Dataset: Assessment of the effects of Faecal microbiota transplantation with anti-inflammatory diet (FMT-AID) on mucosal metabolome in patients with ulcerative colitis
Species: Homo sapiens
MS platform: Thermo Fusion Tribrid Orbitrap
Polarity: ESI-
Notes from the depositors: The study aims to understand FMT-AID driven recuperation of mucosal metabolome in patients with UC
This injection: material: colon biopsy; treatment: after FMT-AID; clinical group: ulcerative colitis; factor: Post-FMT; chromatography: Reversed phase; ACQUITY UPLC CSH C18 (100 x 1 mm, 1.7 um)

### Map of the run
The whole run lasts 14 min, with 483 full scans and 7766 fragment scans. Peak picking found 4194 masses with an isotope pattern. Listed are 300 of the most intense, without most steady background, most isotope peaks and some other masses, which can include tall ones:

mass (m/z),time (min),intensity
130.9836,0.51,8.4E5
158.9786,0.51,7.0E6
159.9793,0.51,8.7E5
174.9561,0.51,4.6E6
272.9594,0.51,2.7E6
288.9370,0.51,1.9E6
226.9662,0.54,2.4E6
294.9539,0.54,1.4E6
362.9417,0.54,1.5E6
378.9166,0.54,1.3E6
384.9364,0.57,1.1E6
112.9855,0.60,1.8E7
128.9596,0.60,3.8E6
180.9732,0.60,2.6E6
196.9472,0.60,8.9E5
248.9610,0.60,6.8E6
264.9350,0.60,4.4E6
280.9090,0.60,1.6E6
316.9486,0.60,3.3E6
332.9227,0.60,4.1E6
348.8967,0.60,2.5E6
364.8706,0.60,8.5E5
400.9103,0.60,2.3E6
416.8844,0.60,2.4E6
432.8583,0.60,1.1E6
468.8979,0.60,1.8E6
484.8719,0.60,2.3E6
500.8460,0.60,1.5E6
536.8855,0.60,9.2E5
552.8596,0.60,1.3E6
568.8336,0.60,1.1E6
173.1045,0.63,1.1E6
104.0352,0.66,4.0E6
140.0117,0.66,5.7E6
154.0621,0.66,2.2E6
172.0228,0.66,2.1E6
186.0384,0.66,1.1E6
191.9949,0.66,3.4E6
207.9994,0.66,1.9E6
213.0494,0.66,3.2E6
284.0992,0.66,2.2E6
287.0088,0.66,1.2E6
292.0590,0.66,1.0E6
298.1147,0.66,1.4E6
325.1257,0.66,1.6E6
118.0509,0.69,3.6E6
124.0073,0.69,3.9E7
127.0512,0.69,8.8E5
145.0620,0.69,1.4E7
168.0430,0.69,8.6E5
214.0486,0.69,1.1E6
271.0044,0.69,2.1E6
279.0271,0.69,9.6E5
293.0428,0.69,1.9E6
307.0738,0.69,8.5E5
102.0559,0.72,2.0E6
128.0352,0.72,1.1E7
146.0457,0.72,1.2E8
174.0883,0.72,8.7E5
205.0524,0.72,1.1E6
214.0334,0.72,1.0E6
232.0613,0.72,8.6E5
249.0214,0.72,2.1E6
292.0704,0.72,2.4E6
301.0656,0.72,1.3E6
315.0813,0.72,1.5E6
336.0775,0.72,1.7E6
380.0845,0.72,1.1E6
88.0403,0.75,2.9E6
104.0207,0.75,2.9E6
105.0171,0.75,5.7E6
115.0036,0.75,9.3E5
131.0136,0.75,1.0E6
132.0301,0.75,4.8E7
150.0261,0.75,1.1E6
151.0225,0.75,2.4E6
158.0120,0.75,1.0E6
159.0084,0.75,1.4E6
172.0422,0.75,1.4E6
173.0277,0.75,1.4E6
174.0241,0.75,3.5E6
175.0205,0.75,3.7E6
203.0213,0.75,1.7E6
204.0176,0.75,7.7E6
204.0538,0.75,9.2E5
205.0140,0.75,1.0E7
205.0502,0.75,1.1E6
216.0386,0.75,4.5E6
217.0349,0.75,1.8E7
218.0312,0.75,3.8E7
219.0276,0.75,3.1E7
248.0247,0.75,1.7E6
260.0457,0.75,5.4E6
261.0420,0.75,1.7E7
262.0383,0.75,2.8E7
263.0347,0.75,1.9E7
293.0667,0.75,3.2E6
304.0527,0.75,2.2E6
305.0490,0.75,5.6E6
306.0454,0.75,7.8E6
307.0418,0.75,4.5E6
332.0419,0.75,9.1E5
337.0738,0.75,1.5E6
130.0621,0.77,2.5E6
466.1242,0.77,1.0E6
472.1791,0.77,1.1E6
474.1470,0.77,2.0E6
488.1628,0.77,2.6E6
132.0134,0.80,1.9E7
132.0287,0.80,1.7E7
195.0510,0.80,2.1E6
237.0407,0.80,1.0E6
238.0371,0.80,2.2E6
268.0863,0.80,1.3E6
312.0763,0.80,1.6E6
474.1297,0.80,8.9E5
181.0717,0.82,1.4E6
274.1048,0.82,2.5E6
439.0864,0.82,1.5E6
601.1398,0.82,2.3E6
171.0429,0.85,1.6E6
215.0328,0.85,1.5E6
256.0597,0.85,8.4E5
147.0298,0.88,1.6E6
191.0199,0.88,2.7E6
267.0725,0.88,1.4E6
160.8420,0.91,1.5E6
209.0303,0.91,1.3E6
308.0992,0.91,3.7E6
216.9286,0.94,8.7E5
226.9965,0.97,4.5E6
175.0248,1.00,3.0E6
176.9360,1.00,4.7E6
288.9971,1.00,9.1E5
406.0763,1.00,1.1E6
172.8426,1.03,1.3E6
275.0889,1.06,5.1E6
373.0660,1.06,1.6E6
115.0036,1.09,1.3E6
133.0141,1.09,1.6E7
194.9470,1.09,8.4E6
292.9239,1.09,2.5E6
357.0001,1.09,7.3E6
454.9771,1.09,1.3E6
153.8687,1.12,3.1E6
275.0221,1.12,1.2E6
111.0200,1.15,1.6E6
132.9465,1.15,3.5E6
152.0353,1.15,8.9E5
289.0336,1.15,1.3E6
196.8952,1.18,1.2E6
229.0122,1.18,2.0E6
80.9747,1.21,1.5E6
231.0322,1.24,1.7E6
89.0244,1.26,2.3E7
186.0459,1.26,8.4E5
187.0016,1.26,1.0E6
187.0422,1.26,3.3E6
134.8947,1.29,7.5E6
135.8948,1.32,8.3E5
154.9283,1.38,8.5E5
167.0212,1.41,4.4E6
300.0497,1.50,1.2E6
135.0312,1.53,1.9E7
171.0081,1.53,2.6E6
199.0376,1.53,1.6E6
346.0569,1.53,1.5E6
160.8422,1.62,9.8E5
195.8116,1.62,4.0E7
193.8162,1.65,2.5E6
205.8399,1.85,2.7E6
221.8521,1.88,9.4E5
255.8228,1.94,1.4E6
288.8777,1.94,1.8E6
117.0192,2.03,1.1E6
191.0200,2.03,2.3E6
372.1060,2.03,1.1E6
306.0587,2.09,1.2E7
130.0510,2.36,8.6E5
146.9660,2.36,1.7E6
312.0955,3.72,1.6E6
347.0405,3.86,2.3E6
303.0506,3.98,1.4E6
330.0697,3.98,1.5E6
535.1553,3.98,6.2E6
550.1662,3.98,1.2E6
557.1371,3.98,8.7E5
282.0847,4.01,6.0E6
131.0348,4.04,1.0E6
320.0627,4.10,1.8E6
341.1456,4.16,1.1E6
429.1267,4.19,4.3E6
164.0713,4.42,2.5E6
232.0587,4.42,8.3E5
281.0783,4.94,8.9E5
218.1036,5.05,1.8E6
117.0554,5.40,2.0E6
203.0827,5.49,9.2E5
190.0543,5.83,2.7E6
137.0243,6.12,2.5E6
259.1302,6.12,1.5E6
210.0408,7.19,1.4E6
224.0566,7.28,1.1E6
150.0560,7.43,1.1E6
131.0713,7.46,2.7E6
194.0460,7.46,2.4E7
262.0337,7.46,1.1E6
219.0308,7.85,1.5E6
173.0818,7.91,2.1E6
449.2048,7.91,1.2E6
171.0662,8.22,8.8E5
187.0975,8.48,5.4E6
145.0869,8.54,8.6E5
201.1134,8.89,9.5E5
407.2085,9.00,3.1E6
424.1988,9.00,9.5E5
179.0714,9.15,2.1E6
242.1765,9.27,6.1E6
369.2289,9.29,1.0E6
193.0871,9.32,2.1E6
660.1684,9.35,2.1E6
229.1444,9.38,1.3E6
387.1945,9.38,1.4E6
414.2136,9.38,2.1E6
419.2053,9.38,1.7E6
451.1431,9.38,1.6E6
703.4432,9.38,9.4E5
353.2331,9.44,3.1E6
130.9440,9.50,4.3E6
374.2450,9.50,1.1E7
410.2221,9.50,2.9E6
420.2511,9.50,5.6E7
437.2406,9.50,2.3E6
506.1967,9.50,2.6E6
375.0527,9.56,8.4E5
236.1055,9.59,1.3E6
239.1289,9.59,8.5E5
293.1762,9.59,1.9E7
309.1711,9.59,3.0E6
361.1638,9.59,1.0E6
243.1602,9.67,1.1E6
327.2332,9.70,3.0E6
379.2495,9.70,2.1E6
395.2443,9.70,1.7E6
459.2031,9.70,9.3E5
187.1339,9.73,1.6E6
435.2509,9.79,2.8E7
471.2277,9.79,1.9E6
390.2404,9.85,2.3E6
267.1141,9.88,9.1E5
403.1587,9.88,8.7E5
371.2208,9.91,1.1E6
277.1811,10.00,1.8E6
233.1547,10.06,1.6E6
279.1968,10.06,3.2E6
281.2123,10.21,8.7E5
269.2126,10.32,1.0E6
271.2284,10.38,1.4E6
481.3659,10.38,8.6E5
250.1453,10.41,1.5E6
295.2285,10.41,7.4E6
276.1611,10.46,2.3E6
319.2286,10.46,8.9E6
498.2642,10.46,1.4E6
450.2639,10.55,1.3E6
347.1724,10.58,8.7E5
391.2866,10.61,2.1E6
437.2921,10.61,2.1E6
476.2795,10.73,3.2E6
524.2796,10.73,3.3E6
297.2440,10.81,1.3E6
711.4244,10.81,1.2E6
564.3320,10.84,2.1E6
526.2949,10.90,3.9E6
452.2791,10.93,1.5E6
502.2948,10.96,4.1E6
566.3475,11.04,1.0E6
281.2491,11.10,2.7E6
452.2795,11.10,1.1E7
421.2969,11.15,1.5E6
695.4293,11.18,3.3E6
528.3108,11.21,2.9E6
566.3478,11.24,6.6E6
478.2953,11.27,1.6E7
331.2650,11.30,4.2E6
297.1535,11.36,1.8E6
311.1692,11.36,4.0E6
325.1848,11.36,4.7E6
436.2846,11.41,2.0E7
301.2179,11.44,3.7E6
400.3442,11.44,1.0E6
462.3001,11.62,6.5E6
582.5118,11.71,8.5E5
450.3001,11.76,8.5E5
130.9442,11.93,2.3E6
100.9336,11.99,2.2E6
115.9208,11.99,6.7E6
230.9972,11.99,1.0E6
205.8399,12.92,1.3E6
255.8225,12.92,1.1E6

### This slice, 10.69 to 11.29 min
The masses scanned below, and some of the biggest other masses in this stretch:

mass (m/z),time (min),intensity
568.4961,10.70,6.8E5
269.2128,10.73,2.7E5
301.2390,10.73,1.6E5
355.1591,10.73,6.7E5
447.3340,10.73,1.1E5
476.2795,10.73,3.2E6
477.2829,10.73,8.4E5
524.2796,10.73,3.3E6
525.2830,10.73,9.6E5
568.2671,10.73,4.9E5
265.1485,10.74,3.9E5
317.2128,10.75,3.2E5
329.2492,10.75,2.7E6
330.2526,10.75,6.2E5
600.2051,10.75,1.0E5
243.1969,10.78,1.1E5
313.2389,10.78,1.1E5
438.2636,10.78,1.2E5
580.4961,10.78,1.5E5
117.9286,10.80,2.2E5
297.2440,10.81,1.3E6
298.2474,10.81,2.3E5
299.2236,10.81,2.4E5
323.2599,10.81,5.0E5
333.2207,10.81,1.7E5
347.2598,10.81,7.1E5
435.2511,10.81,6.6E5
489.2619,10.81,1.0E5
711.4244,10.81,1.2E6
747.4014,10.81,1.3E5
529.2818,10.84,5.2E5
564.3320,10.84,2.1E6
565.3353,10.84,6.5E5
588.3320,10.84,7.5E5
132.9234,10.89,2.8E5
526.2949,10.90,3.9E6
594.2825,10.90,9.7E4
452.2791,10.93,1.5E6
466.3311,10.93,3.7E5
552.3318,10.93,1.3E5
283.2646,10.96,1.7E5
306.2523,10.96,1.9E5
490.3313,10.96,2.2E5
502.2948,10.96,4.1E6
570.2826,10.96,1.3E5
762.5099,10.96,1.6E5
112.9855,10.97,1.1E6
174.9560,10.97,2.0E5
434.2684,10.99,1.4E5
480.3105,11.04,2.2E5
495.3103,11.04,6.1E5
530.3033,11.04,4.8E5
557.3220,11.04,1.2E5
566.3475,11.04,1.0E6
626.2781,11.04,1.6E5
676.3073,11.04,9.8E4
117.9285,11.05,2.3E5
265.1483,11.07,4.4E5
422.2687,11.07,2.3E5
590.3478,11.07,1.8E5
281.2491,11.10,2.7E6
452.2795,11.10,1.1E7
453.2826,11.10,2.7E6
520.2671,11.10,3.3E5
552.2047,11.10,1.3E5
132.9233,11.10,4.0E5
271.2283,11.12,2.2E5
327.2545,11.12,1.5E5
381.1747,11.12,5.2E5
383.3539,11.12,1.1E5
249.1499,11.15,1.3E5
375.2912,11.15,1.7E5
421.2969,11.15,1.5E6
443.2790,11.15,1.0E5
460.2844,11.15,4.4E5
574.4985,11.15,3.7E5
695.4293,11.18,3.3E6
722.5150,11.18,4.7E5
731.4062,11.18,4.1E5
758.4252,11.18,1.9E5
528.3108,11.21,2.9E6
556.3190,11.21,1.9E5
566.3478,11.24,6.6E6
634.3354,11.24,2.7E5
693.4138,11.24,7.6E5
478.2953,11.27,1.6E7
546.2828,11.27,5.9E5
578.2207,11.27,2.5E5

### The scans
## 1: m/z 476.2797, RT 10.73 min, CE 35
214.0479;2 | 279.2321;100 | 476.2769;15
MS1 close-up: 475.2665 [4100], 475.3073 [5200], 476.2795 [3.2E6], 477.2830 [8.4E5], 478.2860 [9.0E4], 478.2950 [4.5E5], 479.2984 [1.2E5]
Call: Likely formula C23H44NO7P ([M-H]-, ion C23H43NO7P-). Confidence 1.00. Likely class: Glycerophospholipids.
Fragment ions: m/z 279.2321 C18H31O2- (C5H12NO5P lost); m/z 476.2769 C23H43NO7P- precursor

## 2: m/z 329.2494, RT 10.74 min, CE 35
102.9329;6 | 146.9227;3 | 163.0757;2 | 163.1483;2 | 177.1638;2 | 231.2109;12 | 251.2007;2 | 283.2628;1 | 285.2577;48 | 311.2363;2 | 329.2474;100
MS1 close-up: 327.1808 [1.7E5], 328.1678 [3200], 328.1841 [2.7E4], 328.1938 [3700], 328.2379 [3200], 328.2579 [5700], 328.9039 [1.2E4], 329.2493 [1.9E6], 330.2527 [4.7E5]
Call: Ion formula C22H33O2-; adduct and structure open. Confidence 1.00. Likely class: Fatty Acyls.
Fragment ions: m/z 231.2109 C17H27- (C5H6O2 lost); m/z 251.2007 C16H27O2- (C6H6 lost); m/z 285.2577 C21H33- (CO2 lost); m/z 329.2474 C22H33O2- precursor

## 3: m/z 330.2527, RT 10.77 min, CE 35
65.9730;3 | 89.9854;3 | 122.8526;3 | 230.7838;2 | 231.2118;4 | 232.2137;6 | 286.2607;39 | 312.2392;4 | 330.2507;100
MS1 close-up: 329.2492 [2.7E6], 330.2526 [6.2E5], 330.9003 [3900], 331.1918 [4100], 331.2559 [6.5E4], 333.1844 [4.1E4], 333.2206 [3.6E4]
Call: Best ion formula, uncertain: C22H33O2-. The selected precursor is its M+1 isotope peak.

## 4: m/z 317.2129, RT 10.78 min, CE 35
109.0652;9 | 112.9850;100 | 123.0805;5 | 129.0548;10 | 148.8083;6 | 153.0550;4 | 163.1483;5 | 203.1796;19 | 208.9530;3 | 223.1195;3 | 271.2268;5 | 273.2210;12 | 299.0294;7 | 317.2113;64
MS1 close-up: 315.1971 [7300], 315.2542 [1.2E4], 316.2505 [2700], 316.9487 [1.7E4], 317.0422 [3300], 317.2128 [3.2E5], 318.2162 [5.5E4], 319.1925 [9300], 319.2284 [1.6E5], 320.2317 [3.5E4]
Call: Ion formula C20H29O3-; adduct and structure open.

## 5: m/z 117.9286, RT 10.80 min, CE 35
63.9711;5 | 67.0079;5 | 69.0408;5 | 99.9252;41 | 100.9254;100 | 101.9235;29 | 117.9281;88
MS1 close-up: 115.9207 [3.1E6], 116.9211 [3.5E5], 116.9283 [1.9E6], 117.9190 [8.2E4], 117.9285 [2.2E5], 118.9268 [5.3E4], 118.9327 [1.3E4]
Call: Likely inorganic or metal-containing ion. This scan alone may not settle the call. Confidence 0.78.

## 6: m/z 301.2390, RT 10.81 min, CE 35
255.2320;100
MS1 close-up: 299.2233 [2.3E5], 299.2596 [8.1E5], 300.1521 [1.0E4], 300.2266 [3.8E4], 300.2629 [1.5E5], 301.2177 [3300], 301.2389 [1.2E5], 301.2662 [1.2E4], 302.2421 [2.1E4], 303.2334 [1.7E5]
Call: Ion formula C17H33O4-; adduct and structure open. Confidence 1.00. Likely class: Fatty Acyls.
Fragment ions: m/z 255.2320 C16H31O2- (CH2O2 lost)

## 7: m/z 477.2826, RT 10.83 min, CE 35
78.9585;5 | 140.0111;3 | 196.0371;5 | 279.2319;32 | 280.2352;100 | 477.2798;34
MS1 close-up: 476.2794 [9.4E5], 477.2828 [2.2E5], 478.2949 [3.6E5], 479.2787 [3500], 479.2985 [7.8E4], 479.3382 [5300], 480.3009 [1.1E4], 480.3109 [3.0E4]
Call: Ion formula C23H43NO7P-; adduct and structure open. The selected precursor is its M+1 isotope peak.

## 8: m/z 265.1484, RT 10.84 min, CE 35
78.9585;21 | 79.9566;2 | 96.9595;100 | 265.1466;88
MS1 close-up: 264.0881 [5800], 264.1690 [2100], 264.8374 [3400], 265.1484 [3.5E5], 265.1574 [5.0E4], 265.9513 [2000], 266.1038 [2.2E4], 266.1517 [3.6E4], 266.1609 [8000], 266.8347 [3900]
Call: [M-H]- of C12H26O4S; probably Dodecyl sulfate, CCCCCCCCCCCCOS(=O)(=O)O or a near isomer. Confidence 0.90. Likely class: Organic sulfuric acids and derivatives.
Fragment ions: m/z 96.9595 HO4S- (C12H24 lost); m/z 265.1466 C12H25O4S- precursor

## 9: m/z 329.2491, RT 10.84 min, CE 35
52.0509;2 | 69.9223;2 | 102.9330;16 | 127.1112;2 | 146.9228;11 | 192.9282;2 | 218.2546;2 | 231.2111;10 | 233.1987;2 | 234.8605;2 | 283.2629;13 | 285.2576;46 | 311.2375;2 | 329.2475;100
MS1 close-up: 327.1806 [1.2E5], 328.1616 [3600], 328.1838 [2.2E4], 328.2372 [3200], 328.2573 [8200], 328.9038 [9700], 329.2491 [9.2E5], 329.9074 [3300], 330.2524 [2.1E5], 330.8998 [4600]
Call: Likely the lipid FA 22:5 (C22H34O2, [M-H]-). Confidence 0.73.
Fragment ions: m/z 231.2111 C17H27- (C5H6O2 lost); m/z 285.2576 C21H33- (CO2 lost); m/z 311.2375 C22H31O- (H2O lost); m/z 329.2475 C22H33O2- precursor

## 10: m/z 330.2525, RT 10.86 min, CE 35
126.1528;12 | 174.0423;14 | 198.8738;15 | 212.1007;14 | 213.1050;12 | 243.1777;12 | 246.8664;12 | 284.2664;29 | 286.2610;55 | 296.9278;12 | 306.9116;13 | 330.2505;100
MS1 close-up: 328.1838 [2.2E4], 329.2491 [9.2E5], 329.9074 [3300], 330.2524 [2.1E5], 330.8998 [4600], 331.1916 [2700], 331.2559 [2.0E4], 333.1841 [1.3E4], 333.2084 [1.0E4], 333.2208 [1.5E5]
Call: Ion formula C22H33O2-; adduct and structure open. The selected precursor is its M+1 isotope peak.

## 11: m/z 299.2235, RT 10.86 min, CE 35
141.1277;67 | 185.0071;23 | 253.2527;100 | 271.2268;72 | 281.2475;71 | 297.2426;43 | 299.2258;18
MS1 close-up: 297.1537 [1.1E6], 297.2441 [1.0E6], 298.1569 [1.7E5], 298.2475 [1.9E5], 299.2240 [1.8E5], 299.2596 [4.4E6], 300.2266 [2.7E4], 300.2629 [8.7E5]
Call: Best ion formula, uncertain: C17H31O4-. The spectrum may be mixed.

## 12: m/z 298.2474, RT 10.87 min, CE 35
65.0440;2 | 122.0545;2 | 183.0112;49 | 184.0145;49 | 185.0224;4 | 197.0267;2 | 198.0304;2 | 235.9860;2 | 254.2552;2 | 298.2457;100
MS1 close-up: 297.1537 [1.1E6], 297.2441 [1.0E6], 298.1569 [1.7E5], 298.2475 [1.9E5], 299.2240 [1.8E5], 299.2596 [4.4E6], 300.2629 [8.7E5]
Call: Ion formula C18H33O3-; adduct and structure open. The selected precursor is its M+1 isotope peak.

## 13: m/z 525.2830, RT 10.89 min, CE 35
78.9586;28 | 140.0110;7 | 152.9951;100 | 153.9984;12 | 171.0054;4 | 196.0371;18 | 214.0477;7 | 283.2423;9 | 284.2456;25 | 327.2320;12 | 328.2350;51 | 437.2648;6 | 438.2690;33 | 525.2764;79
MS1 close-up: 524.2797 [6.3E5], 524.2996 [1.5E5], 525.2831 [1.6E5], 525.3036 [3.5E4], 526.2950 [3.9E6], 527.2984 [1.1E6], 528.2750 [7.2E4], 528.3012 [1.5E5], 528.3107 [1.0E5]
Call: Tentatively the lipid LPE 22:6 (C27H44NO7P, [M-H]-). The selected precursor is its M+1 isotope peak. Confidence 0.55.

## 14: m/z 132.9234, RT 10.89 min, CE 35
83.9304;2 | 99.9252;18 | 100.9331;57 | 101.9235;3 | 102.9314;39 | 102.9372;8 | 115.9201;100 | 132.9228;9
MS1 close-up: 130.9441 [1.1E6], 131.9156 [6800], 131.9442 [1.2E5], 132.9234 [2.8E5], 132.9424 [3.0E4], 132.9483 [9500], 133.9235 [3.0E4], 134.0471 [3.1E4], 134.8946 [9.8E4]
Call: Likely inorganic or metal-containing ion. Confidence 0.80.

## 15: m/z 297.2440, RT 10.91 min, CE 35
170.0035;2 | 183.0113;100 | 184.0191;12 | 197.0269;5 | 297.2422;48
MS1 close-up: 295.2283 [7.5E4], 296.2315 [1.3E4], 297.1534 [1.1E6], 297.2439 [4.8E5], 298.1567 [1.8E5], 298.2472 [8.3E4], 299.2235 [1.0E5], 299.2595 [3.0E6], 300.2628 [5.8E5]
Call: Likely formula C18H34O3 ([M-H]-, ion C18H33O3-). The spectrum may be mixed.

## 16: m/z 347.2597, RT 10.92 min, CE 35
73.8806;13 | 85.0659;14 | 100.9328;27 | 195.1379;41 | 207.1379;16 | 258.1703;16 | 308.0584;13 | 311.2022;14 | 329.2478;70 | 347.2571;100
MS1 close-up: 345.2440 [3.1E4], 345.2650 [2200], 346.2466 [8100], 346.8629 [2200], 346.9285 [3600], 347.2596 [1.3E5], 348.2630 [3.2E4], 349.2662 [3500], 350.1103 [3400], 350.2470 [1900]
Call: Tentatively the lipid FA 22:4;O (C22H36O3, [M-H]-). Confidence 0.66.
Fragment ions: m/z 85.0659 C5H9O-; m/z 195.1379 C12H19O2- (C10H16O lost); m/z 207.1379 C13H19O2- (C9H16O lost); m/z 329.2478 C22H33O2- (H2O lost); m/z 347.2571 C22H35O3- precursor

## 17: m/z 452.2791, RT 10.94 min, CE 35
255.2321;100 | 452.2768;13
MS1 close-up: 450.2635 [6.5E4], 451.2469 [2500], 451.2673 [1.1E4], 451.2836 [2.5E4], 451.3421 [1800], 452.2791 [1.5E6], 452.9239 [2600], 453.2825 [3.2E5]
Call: Tentatively the lipid LPE 16:0 (C21H44NO7P, [M-H]-). Confidence 0.67.
Fragment ions: m/z 255.2321 C16H31O2- (C5H12NO5P lost); m/z 452.2768 C21H43NO7P- precursor

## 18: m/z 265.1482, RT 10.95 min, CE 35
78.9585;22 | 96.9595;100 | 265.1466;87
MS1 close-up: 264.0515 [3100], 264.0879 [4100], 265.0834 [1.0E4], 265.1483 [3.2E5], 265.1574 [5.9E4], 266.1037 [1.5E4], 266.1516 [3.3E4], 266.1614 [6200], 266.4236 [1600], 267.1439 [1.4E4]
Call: [M-H]- of C12H26O4S; probably Dodecyl sulfate, CCCCCCCCCCCCOS(=O)(=O)O or a near isomer. Confidence 0.90. Likely class: Organic sulfuric acids and derivatives.
Fragment ions: m/z 96.9595 HO4S- (C12H24 lost); m/z 265.1466 C12H25O4S- precursor

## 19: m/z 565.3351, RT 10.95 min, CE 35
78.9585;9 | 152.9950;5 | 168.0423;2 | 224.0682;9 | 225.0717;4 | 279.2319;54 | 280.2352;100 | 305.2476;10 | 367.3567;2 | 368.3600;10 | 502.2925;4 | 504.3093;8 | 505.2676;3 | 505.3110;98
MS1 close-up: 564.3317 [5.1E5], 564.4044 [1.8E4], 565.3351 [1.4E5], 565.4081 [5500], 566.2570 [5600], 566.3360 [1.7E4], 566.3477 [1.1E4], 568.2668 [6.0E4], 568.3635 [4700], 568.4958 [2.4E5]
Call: Ion formula C27H51NO9P-; adduct and structure open. The selected precursor is its M+1 isotope peak.

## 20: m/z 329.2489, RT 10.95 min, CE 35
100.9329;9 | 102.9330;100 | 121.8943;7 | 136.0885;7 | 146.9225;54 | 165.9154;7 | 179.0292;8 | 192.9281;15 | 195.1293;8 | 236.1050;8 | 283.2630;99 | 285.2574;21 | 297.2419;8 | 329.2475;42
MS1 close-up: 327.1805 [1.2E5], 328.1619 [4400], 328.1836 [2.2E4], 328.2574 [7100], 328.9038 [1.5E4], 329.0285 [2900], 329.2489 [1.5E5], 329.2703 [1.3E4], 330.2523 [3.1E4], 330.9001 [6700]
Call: Best ion formula, uncertain: C22H33O2-. Some main peaks are unassigned, so the spectrum may be mixed.

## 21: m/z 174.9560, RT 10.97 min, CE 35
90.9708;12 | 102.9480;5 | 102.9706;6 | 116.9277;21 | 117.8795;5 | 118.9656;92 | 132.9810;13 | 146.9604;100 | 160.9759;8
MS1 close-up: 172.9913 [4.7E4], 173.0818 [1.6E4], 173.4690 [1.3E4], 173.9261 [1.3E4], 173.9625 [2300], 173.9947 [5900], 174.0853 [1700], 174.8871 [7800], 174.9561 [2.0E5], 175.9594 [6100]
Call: Reads as calcium adduct ion (CaC3H3O6-). Confidence 0.89.

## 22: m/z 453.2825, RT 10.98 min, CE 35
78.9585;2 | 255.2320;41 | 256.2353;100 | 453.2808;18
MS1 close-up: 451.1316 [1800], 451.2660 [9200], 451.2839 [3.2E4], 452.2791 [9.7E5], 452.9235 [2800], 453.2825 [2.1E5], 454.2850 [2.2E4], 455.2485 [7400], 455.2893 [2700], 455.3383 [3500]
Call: Ion formula C21H43NO7P-; adduct and structure open. The selected precursor is its M+1 isotope peak.

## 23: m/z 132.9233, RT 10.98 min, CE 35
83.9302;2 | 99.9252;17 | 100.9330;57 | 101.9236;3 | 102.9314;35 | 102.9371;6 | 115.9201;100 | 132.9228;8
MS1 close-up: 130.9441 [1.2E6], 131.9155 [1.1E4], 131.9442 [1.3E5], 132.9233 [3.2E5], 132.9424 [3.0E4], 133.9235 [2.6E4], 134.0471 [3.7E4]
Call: Likely inorganic or metal-containing ion. Confidence 0.80.

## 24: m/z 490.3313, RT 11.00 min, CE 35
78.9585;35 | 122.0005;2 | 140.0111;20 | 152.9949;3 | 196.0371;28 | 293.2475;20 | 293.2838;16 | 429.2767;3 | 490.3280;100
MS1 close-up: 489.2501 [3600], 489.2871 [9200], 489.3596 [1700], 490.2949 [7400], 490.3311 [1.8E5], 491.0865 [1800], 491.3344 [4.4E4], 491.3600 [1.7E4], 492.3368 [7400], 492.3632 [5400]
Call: Ion formula C25H49NO6P-; adduct and structure open. Confidence 0.99. Likely class: Glycerophospholipids.
Fragment ions: m/z 78.9585 O3P-; m/z 122.0005 C2H5NO3P-; m/z 140.0111 C2H7NO4P-; m/z 152.9949 C3H6O5P-; m/z 196.0371 C5H11NO5P-; m/z 293.2475 C19H33O2- (C6H16NO4P lost); m/z 293.2838 C20H37O- (C5H12NO5P lost); m/z 429.2767 C23H42O5P- (C2H7NO lost); m/z 490.3280 C25H49NO6P- precursor

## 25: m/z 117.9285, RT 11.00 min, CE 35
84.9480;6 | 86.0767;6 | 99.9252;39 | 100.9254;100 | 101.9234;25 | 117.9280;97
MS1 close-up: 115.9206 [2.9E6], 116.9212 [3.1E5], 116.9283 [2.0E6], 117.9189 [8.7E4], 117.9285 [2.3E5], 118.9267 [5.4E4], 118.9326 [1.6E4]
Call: Likely inorganic or metal-containing ion. This scan alone may not settle the call. Confidence 0.78.

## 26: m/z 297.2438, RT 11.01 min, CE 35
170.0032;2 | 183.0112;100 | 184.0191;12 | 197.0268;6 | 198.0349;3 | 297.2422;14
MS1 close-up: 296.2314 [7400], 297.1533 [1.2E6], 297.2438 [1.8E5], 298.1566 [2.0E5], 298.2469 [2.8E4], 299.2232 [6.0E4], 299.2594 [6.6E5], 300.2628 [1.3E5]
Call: Likely formula C18H34O3 ([M-H]-, ion C18H33O3-). The spectrum may be mixed.

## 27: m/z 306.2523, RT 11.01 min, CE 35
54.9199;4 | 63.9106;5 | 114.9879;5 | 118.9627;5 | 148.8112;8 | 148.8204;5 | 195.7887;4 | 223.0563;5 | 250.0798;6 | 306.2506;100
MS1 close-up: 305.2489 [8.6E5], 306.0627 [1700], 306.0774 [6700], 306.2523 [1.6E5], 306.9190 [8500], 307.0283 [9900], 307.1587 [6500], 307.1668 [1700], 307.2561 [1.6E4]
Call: Ion formula C20H33O2-; adduct and structure open. The selected precursor is its M+1 isotope peak.

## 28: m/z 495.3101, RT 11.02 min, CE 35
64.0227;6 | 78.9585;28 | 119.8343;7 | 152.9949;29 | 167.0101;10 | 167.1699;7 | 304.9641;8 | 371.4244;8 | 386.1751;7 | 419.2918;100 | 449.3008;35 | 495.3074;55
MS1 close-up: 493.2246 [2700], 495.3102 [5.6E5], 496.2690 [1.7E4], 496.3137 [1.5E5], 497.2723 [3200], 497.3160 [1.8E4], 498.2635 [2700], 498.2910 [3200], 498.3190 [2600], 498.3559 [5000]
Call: Best ion formula, uncertain: C24H48O8P-. Confidence 0.61.
Fragment ions: m/z 78.9585 O3P-; m/z 152.9949 C3H6O5P-; m/z 167.0101 C4H8O5P-; m/z 419.2918 C22H44O5P- (C2H4O3 lost); m/z 449.3008 C23H46O6P- (CH2O2 lost); m/z 495.3074 C24H48O8P- precursor

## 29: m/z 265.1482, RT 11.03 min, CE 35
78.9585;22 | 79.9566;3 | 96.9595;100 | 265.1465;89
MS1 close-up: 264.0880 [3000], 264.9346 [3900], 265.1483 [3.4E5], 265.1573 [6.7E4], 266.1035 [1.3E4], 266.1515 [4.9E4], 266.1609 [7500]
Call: [M-H]- of C12H26O4S; probably Dodecyl sulfate, CCCCCCCCCCCCOS(=O)(=O)O or a near isomer. Confidence 0.90. Likely class: Organic sulfuric acids and derivatives.
Fragment ions: m/z 96.9595 HO4S- (C12H24 lost); m/z 265.1465 C12H25O4S- precursor

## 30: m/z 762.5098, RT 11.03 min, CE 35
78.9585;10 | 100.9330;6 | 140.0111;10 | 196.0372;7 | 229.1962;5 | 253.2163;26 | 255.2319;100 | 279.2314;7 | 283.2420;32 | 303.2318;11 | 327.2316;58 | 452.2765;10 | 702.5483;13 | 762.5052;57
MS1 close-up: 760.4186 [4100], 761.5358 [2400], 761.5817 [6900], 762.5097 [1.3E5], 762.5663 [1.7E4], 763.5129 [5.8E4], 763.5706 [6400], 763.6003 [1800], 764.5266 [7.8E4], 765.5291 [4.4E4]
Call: phosphatidylethanolamine; PE 16:0_22:6; C43H74NO8P; [M-H]-.
Fragment ions: m/z 78.9585 O3P-; m/z 140.0111 C2H7NO4P-; m/z 196.0372 C5H11NO5P-; m/z 229.1962 C17H25-; m/z 253.2163 C16H29O2-; m/z 255.2319 C16H31O2-; m/z 279.2314 C18H31O2-; m/z 283.2420 C21H31-; m/z 303.2318 C20H31O2-; m/z 327.2316 C22H31O2-; m/z 452.2765 C21H43NO7P-; m/z 762.5052 C43H73NO8P- precursor

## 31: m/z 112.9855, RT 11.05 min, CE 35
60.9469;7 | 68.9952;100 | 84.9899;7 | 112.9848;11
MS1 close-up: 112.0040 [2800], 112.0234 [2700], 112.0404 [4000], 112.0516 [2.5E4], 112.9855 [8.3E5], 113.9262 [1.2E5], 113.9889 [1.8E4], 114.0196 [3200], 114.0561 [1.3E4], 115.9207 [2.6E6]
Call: [M-H]- of C2HF3O2; best candidate, uncertain: Trifluoroacetic acid, O=C(O)C(F)(F)F. Confidence 0.51. Likely class: Carboxylic acids and derivatives.
Ranked candidates for C2HF3O2 [M-H]-: 51% Trifluoroacetic acid, O=C(O)C(F)(F)F; 18% 2,2-difluoro-2-hydroxyacetyl fluoride, O=C(F)C(O)(F)F; 3% difluoromethyl carbonofluoridate, O=C(F)OC(F)F; 28% none of these
Fragment ions: m/z 68.9952 CF3- (CO2 lost); m/z 84.9899 CF3O- (CO lost); m/z 112.9848 C2F3O2- precursor

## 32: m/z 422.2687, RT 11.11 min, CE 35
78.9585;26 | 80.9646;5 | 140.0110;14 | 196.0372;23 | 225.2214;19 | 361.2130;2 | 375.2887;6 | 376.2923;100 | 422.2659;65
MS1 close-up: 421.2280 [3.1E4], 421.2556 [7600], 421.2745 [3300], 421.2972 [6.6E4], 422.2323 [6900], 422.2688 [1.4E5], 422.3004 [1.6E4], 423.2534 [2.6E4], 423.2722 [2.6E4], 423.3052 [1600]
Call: Ion formula C20H41NO6P-; adduct and structure open.

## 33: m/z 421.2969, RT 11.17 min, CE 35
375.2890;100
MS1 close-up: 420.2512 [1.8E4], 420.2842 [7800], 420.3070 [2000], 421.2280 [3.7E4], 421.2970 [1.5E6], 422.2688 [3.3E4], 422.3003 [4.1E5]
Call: Ion formula C25H41O5-; adduct and structure open. Confidence 1.00.
Fragment ions: m/z 375.2890 C24H39O3- (CH2O2 lost)

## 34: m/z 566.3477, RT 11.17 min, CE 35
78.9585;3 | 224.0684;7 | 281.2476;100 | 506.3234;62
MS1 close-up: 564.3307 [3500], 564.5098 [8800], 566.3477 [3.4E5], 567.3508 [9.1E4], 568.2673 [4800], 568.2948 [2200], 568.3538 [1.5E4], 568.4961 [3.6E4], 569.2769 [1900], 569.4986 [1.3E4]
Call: LPC 18:1, C26H52NO7P, [M+HCOO]-; lysophosphatidylcholine by its class-specific fragments.
Fragment ions: m/z 224.0684 C7H15NO5P-; m/z 281.2476 C18H33O2-; m/z 506.3234 C25H49NO7P- (C2H4O2 lost)

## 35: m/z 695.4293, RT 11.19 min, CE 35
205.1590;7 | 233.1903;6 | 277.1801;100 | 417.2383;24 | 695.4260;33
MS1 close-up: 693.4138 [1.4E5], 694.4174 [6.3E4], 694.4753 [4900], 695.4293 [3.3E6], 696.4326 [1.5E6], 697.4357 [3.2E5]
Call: Ion formula C40H59N2O8-; adduct and structure open. Confidence 1.00. Likely class: Carboxylic acids and derivatives.
Fragment ions: m/z 205.1590 C14H21O-; m/z 233.1903 C16H25O-; m/z 277.1801 C17H25O3-; m/z 417.2383 C23H33N2O5-; m/z 695.4260 C40H59N2O8- precursor

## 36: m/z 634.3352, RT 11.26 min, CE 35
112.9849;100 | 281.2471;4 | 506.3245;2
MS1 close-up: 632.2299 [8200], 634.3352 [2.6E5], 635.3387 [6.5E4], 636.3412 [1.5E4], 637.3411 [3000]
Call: Comes out with scan 34, and the two masses fit one molecule, C26H52NO7P, as [M+HCOO]- there and [M+HCOO+HCOONa]- here. So this ion is probably C28H54NNaO11P-.
Fragment ions: m/z 112.9849 C2H2NaO4-; m/z 281.2471 C18H33O2-

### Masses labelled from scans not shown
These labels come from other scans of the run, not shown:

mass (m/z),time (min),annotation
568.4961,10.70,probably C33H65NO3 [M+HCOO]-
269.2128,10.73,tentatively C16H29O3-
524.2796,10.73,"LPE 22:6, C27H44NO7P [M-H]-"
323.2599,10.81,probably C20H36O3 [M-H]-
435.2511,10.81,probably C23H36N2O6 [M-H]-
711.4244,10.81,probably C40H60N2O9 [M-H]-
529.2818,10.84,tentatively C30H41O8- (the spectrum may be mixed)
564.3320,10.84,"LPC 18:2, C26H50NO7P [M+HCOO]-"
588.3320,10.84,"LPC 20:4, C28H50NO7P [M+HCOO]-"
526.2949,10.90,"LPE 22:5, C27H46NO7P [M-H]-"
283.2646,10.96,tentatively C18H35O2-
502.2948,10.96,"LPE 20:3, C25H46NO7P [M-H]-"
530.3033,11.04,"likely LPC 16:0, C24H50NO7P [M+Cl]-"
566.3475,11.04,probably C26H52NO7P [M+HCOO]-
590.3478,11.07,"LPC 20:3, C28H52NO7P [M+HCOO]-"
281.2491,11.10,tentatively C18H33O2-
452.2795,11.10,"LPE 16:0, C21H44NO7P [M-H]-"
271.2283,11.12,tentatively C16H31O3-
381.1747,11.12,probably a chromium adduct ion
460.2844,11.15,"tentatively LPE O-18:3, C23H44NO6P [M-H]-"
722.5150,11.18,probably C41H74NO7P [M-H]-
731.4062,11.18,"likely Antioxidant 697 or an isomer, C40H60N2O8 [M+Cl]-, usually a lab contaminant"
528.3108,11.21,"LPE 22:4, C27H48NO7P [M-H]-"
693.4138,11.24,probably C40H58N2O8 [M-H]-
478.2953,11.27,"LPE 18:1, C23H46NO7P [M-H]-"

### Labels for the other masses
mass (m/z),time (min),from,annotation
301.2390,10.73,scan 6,C17H33O4-
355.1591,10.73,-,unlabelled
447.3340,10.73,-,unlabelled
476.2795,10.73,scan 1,probably C23H44NO7P [M-H]-
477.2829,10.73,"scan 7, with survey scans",probably an isotope peak of 476.2795
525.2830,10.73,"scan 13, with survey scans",probably an isotope peak of 524.2796
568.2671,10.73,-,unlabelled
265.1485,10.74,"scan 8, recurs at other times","likely Dodecyl sulfate or an isomer, C12H26O4S [M-H]-, usually a lab contaminant (perhaps background, or a peak's tail)"
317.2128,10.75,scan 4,probably C20H29O3-
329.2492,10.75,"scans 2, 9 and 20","likely FA 22:5, C22H34O2 [M-H]-"
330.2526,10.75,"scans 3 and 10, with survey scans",probably an isotope peak of 329.2492
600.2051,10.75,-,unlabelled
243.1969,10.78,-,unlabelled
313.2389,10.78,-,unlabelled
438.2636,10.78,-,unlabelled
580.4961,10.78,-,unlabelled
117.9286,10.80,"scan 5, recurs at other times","probably an inorganic or metal-containing ion (perhaps background, or a peak's tail)"
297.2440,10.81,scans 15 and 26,probably C18H34O3 [M-H]- (the spectrum may be mixed)
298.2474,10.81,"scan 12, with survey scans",probably an isotope peak of 297.2440
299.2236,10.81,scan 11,tentatively C17H31O4- (the spectrum may be mixed)
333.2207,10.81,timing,probably [M+Cl]- of the molecule that gives 297.2440 (C18H34O3)
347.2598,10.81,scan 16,"tentatively FA 22:4;O, C22H36O3 [M-H]-"
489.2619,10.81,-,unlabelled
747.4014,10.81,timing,probably [M+Cl]- of the molecule that gives 711.4244 (C40H60N2O9)
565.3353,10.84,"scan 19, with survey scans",probably an isotope peak of 564.3320
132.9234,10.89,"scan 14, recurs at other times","probably an inorganic or metal-containing ion (perhaps background, or a peak's tail)"
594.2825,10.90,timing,probably [M-H+HCOONa]- of the molecule that gives 526.2949 (LPE 22:5)
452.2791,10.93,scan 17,"tentatively LPE 16:0, C21H44NO7P [M-H]-"
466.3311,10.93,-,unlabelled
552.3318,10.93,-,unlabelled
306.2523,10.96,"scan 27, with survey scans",probably an isotope peak of 305.2490
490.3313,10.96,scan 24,C25H49NO6P-
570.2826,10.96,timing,probably [M-H+HCOONa]- of the molecule that gives 502.2948 (LPE 20:3)
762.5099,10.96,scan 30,"PE 16:0_22:6, C43H74NO8P [M-H]-"
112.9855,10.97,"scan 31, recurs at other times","tentatively Trifluoroacetic acid, C2HF3O2 [M-H]-, usually a lab contaminant (perhaps background, or a peak's tail)"
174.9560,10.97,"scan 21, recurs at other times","probably a calcium adduct ion (perhaps background, or a peak's tail)"
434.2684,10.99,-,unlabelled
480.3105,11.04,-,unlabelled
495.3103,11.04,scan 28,tentatively C24H48O8P-
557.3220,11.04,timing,probably [M+NO3]- of the molecule that gives 530.3033 (likely LPC 16:0)
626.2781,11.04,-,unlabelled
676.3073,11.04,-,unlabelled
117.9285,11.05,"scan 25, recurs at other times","probably an inorganic or metal-containing ion (perhaps background, or a peak's tail)"
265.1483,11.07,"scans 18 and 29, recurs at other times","likely Dodecyl sulfate or an isomer, C12H26O4S [M-H]-, usually a lab contaminant (perhaps background, or a peak's tail)"
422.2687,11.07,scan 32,probably C20H41NO6P-
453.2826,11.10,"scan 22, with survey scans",probably an isotope peak of 452.2795
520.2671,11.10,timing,probably [M-H+HCOONa]- of the molecule that gives 452.2795 (LPE 16:0)
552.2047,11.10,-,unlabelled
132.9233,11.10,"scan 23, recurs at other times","probably an inorganic or metal-containing ion (perhaps background, or a peak's tail)"
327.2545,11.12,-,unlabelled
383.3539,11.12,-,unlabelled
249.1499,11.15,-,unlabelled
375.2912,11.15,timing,probably [M-H]- of the molecule that gives 421.2969 (C24H40O3)
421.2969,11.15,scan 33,"C25H41O5-, which with 375.2912 and 443.2790 fits [M+HCOO]- of C24H40O3"
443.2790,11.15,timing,probably [M-H+HCOONa]- of the molecule that gives 421.2969 (C24H40O3)
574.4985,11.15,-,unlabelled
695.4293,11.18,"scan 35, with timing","probably [M-H]- of the molecule that gives 731.4062 (likely Antioxidant 697 or an isomer), usually a lab contaminant"
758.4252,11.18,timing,"probably [M+NO3]- of the molecule that gives 731.4062 (likely Antioxidant 697 or an isomer), usually a lab contaminant"
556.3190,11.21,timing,probably [M+Cl]- of the molecule that gives 566.3478 (LPC 18:1)
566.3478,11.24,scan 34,"LPC 18:1, C26H52NO7P [M+HCOO]-"
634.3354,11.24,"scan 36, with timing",probably [M+HCOO+HCOONa]- of the molecule that gives 566.3478 (LPC 18:1)
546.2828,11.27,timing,probably [M-H+HCOONa]- of the molecule that gives 478.2953 (LPE 18:1)
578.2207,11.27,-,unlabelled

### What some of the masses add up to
- At 10.81 min, 2 masses probably come from one molecule, C18H34O3: 297.2440 [M-H]- and 333.2207 [M+Cl]-.
- At 10.81 min, 2 masses probably come from one molecule, C40H60N2O9: 711.4244 [M-H]- and 747.4014 [M+Cl]-.
- At 10.90 min, 2 masses probably come from one molecule, LPE 22:5 (C27H46NO7P): 526.2949 [M-H]- and 594.2825 [M-H+HCOONa]-.
- At 10.96 min, 2 masses probably come from one molecule, LPE 20:3 (C25H46NO7P): 502.2948 [M-H]- and 570.2826 [M-H+HCOONa]-.
- At 11.04 min, 2 masses probably come from one molecule, likely LPC 16:0 (C24H50NO7P): 530.3033 [M+Cl]- and 557.3220 [M+NO3]-.
- At 11.10 min, 2 masses probably come from one molecule, LPE 16:0 (C21H44NO7P): 452.2795 [M-H]- and 520.2671 [M-H+HCOONa]-.
- At 11.15 min, 3 masses probably come from one molecule, C24H40O3: 421.2969 [M+HCOO]-, 375.2912 [M-H]- and 443.2790 [M-H+HCOONa]-.
- At 11.18 min, 3 masses probably come from one molecule, likely Antioxidant 697 or an isomer (C40H60N2O8), usually a lab contaminant: 731.4062 [M+Cl]-, 695.4293 [M-H]- and 758.4252 [M+NO3]-.
- At 11.24 min, 3 masses probably come from one molecule, LPC 18:1 (C26H52NO7P): 566.3478 [M+HCOO]-, 556.3190 [M+Cl]- and 634.3354 [M+HCOO+HCOONa]-.
- At 11.27 min, 2 masses probably come from one molecule, LPE 18:1 (C23H46NO7P): 478.2953 [M-H]- and 546.2828 [M-H+HCOONa]-.